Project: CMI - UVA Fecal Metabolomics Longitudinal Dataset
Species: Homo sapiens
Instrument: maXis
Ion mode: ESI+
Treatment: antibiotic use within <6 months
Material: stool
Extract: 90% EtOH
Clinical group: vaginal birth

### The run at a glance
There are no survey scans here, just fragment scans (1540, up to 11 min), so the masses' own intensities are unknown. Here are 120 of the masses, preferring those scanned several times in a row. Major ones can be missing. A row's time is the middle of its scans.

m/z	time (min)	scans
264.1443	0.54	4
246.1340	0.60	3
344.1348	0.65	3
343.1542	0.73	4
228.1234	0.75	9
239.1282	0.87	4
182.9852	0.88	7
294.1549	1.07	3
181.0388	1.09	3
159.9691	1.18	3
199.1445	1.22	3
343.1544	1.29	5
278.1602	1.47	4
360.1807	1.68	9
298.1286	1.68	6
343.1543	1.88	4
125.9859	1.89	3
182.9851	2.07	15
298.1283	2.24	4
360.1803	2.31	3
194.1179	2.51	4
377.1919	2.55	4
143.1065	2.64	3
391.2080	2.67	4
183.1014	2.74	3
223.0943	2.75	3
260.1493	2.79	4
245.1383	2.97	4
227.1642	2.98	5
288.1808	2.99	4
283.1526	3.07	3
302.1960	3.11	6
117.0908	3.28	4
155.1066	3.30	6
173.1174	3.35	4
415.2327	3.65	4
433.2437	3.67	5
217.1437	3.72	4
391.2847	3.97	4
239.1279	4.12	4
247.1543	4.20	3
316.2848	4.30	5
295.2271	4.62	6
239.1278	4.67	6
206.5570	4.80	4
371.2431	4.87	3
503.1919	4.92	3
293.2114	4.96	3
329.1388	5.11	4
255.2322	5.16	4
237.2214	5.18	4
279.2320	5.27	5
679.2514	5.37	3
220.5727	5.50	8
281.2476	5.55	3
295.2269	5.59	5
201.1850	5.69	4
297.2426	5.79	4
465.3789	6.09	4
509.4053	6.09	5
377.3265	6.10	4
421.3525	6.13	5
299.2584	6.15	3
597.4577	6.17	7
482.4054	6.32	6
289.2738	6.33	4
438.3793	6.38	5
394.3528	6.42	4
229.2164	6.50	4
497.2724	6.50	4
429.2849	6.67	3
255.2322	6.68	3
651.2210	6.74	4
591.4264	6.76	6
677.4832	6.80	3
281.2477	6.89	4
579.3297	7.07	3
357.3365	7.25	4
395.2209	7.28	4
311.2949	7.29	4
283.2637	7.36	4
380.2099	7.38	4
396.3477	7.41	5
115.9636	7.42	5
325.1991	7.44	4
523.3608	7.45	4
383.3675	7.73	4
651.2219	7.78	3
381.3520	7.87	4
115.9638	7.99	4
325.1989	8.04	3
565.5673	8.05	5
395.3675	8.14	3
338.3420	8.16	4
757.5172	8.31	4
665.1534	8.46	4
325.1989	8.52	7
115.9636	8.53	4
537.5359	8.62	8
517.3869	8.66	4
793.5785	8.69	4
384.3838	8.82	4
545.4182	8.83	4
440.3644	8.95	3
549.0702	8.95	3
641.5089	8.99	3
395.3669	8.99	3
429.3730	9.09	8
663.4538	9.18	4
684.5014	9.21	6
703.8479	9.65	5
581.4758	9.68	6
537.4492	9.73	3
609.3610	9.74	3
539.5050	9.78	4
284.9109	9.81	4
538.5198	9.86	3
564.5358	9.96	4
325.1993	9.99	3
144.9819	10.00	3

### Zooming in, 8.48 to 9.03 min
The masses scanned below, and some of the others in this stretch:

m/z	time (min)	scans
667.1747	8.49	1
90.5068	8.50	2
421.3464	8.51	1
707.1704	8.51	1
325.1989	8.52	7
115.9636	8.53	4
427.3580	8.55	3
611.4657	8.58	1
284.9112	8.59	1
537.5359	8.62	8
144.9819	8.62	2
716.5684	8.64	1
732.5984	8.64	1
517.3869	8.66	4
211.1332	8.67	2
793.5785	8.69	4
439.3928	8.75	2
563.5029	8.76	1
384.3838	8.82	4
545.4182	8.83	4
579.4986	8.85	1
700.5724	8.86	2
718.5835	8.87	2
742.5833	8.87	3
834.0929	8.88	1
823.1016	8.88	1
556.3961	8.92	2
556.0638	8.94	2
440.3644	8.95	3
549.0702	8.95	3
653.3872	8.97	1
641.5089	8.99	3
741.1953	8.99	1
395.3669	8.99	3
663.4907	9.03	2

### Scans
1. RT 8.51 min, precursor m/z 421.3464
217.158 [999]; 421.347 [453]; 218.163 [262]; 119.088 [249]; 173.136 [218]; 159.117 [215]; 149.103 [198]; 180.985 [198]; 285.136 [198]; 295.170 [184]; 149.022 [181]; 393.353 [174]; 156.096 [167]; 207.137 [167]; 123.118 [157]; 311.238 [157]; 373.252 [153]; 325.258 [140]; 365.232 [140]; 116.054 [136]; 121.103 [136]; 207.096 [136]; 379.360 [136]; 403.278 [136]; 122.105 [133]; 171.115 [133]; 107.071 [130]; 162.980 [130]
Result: Best ion formula, uncertain: C30H45O+. Some main peaks are unassigned, so the spectrum may be mixed.

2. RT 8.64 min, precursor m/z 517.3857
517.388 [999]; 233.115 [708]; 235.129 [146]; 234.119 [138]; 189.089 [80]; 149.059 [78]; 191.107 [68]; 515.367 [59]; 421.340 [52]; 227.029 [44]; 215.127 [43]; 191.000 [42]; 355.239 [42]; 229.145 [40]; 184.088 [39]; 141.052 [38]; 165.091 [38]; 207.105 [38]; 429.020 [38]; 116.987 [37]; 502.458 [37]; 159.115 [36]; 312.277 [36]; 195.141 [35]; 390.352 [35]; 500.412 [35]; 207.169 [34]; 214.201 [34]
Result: Ion C30H54NaO5+, likely [M+Na]+ of C30H54O5; structure open. A better scan would help confirm this.
Peak formulas, by exact mass: 141.052: C5H10NaO3+ | 149.059: C9H9O2+ | 165.091: C10H13O2+ | 191.107: C12H15O2+ | 215.127: C11H19O4+ | 233.115: C12H18NaO3+ | 235.129: C12H20NaO3+ | 517.388: precursor

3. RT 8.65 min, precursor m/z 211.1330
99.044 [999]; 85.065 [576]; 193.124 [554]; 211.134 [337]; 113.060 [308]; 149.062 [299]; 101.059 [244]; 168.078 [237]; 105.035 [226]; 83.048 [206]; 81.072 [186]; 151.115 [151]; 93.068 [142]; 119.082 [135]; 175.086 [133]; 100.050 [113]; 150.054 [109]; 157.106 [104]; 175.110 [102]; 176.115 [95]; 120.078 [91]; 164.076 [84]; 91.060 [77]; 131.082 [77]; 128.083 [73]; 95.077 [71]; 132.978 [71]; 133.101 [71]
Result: The ion is C12H19O3+.
Peak formulas, by exact mass: 83.048: C5H7O+ | 85.065: C5H9O+ | 99.044: C5H7O2+ | 101.059: C5H9O2+ | 113.060: C6H9O2+ loss of C6H10O | 133.101: C10H13+ loss of C2H6O3 | 168.078: C9H12O3+• | 211.134: precursor

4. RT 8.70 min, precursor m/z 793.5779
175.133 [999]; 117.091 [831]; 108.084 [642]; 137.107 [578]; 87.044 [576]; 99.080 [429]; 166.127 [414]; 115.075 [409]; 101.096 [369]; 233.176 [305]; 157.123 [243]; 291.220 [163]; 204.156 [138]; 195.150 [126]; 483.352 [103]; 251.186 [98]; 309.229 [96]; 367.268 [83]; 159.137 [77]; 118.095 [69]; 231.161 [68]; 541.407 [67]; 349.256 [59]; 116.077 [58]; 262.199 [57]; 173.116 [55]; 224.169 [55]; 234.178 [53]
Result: By mass alone: 137.107 C8H13N2+, 117.091 C6H13O2+, 115.075 C6H11O2+, 101.096 C6H13O+, 99.080 C6H11O+, 87.044 C4H7O2+.

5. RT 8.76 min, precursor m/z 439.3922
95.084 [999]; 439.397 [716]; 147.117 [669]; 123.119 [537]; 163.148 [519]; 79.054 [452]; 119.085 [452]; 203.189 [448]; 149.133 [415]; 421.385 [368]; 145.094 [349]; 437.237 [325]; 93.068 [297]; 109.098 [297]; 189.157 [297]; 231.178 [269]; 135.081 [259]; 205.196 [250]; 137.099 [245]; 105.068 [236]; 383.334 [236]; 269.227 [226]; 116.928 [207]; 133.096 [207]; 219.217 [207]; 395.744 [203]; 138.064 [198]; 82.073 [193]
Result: By mass alone: 163.148 C12H19+, 147.117 C11H15+, 119.085 C9H11+, 79.054 C6H7+.

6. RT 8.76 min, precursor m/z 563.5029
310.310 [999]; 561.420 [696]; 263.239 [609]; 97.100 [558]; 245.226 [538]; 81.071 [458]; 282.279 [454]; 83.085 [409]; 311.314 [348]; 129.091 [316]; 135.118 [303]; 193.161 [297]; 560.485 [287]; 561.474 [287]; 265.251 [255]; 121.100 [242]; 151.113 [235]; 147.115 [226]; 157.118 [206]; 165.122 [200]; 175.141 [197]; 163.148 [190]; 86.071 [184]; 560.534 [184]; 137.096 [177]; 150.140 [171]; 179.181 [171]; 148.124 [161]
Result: The ion is C36H67O4+. A better scan would help confirm this.

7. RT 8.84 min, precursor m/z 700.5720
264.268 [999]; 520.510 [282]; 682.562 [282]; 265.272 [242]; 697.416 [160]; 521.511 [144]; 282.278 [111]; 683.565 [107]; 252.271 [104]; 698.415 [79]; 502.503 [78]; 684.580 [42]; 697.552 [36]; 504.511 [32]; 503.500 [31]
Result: [M+H]+ of HexCer 18:1;O2/16:0, C40H77NO8 (rule-based lipid annotation).
Peak formulas, by exact mass: 264.268: C18H34N+ | 282.278: C18H36NO+ | 682.562: C40H76NO7+ loss of H2O

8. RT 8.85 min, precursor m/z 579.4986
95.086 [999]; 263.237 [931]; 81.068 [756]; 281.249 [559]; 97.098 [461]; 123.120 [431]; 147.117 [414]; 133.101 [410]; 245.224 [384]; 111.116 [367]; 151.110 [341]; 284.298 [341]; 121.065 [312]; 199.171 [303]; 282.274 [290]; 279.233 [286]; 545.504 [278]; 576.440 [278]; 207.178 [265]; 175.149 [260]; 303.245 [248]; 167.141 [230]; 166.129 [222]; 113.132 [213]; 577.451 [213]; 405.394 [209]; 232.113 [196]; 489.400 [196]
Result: Best ion formula, uncertain: C36H67O5+. Some main peaks are unassigned, so the spectrum may be mixed.

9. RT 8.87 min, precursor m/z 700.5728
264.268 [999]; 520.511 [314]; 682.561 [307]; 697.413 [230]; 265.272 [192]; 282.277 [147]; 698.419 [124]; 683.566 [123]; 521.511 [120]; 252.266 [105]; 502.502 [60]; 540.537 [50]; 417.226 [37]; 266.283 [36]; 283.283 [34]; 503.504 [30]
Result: HexCer 18:1;O2/16:0, C40H77NO8, [M+H]+; hexosylceramide by its class-specific fragments.
Peak formulas, by exact mass: 264.268: C18H34N+ | 682.561: C40H76NO7+ loss of H2O

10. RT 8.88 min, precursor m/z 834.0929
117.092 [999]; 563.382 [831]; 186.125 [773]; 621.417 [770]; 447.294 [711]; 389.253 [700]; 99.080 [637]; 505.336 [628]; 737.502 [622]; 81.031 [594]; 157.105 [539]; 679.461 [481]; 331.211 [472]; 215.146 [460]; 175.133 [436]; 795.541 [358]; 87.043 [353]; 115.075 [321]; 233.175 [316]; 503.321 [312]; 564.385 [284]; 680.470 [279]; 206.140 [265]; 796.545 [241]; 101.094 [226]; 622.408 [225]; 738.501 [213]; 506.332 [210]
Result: By mass alone: 115.075 C6H11O2+, 99.080 C6H11O+.

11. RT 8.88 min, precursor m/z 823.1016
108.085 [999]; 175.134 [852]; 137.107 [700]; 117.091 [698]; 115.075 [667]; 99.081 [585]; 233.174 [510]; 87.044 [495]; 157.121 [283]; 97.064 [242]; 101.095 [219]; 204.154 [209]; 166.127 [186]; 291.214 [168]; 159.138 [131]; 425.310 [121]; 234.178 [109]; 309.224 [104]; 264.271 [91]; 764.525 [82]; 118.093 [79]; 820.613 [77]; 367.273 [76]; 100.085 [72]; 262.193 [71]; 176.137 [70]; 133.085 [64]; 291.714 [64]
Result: By mass alone: 159.138 C9H19O2+, 137.107 C8H13N2+, 115.075 C6H11O2+, 101.095 C6H13O+, 99.081 C6H11O+, 97.064 C6H9O+, 87.044 C4H7O2+.

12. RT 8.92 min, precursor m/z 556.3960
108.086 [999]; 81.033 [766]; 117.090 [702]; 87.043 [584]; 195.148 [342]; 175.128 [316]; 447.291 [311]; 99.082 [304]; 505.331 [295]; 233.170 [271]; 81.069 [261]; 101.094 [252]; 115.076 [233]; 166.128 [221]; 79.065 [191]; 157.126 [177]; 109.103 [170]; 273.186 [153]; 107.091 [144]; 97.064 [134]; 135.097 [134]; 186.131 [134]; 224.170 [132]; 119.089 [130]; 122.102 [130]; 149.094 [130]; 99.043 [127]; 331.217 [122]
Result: By mass alone: 99.043 C5H7O2+, 97.064 C6H9O+, 81.033 C5H5O+.

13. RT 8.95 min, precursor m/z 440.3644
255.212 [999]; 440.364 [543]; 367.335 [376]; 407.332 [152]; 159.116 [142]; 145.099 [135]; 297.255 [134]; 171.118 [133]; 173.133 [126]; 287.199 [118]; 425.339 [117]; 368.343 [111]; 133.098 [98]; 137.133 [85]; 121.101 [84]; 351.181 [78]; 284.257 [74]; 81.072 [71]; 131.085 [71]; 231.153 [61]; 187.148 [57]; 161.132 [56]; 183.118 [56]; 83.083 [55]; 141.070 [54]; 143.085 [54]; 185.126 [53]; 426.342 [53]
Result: By mass alone: 161.132 C12H17+, 131.085 C10H11+, 121.101 C9H13+.

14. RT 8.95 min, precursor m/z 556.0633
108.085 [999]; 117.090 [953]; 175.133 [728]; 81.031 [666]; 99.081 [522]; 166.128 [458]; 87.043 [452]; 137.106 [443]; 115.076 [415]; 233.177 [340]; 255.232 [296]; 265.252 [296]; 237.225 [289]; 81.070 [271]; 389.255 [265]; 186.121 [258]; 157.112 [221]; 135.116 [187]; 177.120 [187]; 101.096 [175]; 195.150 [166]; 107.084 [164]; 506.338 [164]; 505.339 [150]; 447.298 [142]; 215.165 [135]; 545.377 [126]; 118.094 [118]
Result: Best ion formula, uncertain: C22H18Cl2F6N3O3+. A better scan would help confirm this.

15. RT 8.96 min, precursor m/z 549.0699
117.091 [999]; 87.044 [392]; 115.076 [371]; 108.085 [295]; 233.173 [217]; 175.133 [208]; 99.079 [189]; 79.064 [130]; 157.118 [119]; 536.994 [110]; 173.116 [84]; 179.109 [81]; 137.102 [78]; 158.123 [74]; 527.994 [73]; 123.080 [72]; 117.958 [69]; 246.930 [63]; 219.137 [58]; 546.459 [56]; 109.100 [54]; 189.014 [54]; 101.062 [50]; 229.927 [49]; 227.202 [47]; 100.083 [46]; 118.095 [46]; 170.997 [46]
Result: By mass alone: 123.080 C8H11O+, 117.091 C6H13O2+, 87.044 C4H7O2+.

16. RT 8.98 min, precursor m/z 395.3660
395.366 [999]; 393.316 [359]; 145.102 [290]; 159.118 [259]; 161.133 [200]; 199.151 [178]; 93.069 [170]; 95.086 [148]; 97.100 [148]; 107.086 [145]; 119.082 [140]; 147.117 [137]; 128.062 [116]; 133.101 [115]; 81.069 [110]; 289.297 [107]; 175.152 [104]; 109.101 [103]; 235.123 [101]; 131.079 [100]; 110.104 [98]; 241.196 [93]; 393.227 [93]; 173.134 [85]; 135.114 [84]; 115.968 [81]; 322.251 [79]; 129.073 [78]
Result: Best ion formula, uncertain: C29H47+. A better scan would help confirm this.

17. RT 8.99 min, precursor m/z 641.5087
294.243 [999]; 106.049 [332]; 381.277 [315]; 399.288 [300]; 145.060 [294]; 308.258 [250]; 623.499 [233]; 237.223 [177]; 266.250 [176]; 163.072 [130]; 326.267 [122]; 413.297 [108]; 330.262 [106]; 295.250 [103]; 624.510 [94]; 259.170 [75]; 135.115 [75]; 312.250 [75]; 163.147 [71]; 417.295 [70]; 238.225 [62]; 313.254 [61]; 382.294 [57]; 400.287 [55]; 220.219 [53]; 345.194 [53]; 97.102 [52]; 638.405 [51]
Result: Ion C36H69N2O7+, likely [M+H]+ of C36H68N2O7; structure open.
Peak formulas, by exact mass: 97.102: C7H13+ | 106.049: C3H8NO3+ | 145.060: C5H9N2O3+ | 163.072: C5H11N2O4+ | 163.147: C12H19+ | 294.243: C18H32NO2+ | 308.258: C19H34NO2+ | 326.267: C19H36NO3+ | 382.294: C22H40NO4+ | 417.295: C21H41N2O6+ | 623.499: C36H67N2O6+ loss of H2O
Structure candidates for C36H68N2O7 [M+H]+, most likely first: Topostin D (D640), CCCCCCCCCCCCCC(CC(=O)NCC(=O)NC(CO)C(=O)O)OC(=O)CCCCCCCCCCCC(C)C, p=0.14 | CC(C)CCCCCCCCCCCC(=O)OC(CCCCCCCCCCC(C)C)CC(=O)NCC(=O)NC(CO)C(=O)O, p=0.14 | NAGlySer 15:0/16:0, CCCCCCCCCCCCCCC(=O)OC(CCCCCCCC)CCCCCCC(=O)NCC(=O)NC(CO)C(=O)O, p=0.04 | not listed, p=0.68

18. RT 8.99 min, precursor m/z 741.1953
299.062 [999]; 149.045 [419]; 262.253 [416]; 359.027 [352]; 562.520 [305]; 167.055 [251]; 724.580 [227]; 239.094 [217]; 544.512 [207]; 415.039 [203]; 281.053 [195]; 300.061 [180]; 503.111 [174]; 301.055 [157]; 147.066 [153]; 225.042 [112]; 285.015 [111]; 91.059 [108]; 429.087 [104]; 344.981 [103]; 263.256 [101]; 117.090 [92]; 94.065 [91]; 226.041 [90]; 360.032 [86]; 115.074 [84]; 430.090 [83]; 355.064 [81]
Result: By mass alone: 149.045 C6H5N4O+, 147.066 C7H7N4+, 94.065 C6H8N+.

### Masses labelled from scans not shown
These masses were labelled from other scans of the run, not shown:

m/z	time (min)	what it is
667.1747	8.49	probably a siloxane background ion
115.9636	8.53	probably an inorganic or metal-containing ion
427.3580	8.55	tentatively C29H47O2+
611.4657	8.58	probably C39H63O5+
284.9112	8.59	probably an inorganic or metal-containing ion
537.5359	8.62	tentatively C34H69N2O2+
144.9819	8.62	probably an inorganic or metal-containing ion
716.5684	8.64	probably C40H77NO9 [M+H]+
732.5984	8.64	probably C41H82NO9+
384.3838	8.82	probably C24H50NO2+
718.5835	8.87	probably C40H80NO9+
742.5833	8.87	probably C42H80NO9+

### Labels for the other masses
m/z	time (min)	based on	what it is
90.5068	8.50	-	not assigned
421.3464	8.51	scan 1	tentatively C30H45O+ (the spectrum may be mixed)
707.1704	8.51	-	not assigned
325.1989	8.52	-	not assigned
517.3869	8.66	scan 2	probably C30H54O5 [M+Na]+
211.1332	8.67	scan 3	C12H19O3+
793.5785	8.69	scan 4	not assigned
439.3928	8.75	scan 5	not assigned
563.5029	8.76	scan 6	probably C36H67O4+
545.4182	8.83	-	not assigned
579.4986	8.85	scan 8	tentatively C36H67O5+ (the spectrum may be mixed)
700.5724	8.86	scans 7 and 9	HexCer 18:1;O2/16:0, C40H77NO8 [M+H]+
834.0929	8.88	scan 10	not assigned
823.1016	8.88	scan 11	not assigned
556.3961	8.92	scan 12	not assigned
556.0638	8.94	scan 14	tentatively C22H18Cl2F6N3O3+
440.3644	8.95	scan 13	not assigned
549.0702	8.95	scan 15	not assigned
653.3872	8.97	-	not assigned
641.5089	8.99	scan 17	probably C36H68N2O7 [M+H]+
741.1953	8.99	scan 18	not assigned
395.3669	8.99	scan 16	tentatively C29H47+
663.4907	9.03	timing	probably [M+Na]+ of the molecule that gives 641.5089 (C36H68N2O7)

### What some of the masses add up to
- At 8.99 min, 2 masses probably come from one molecule, C36H68N2O7: 641.5089 [M+H]+ and 663.4907 [M+Na]+.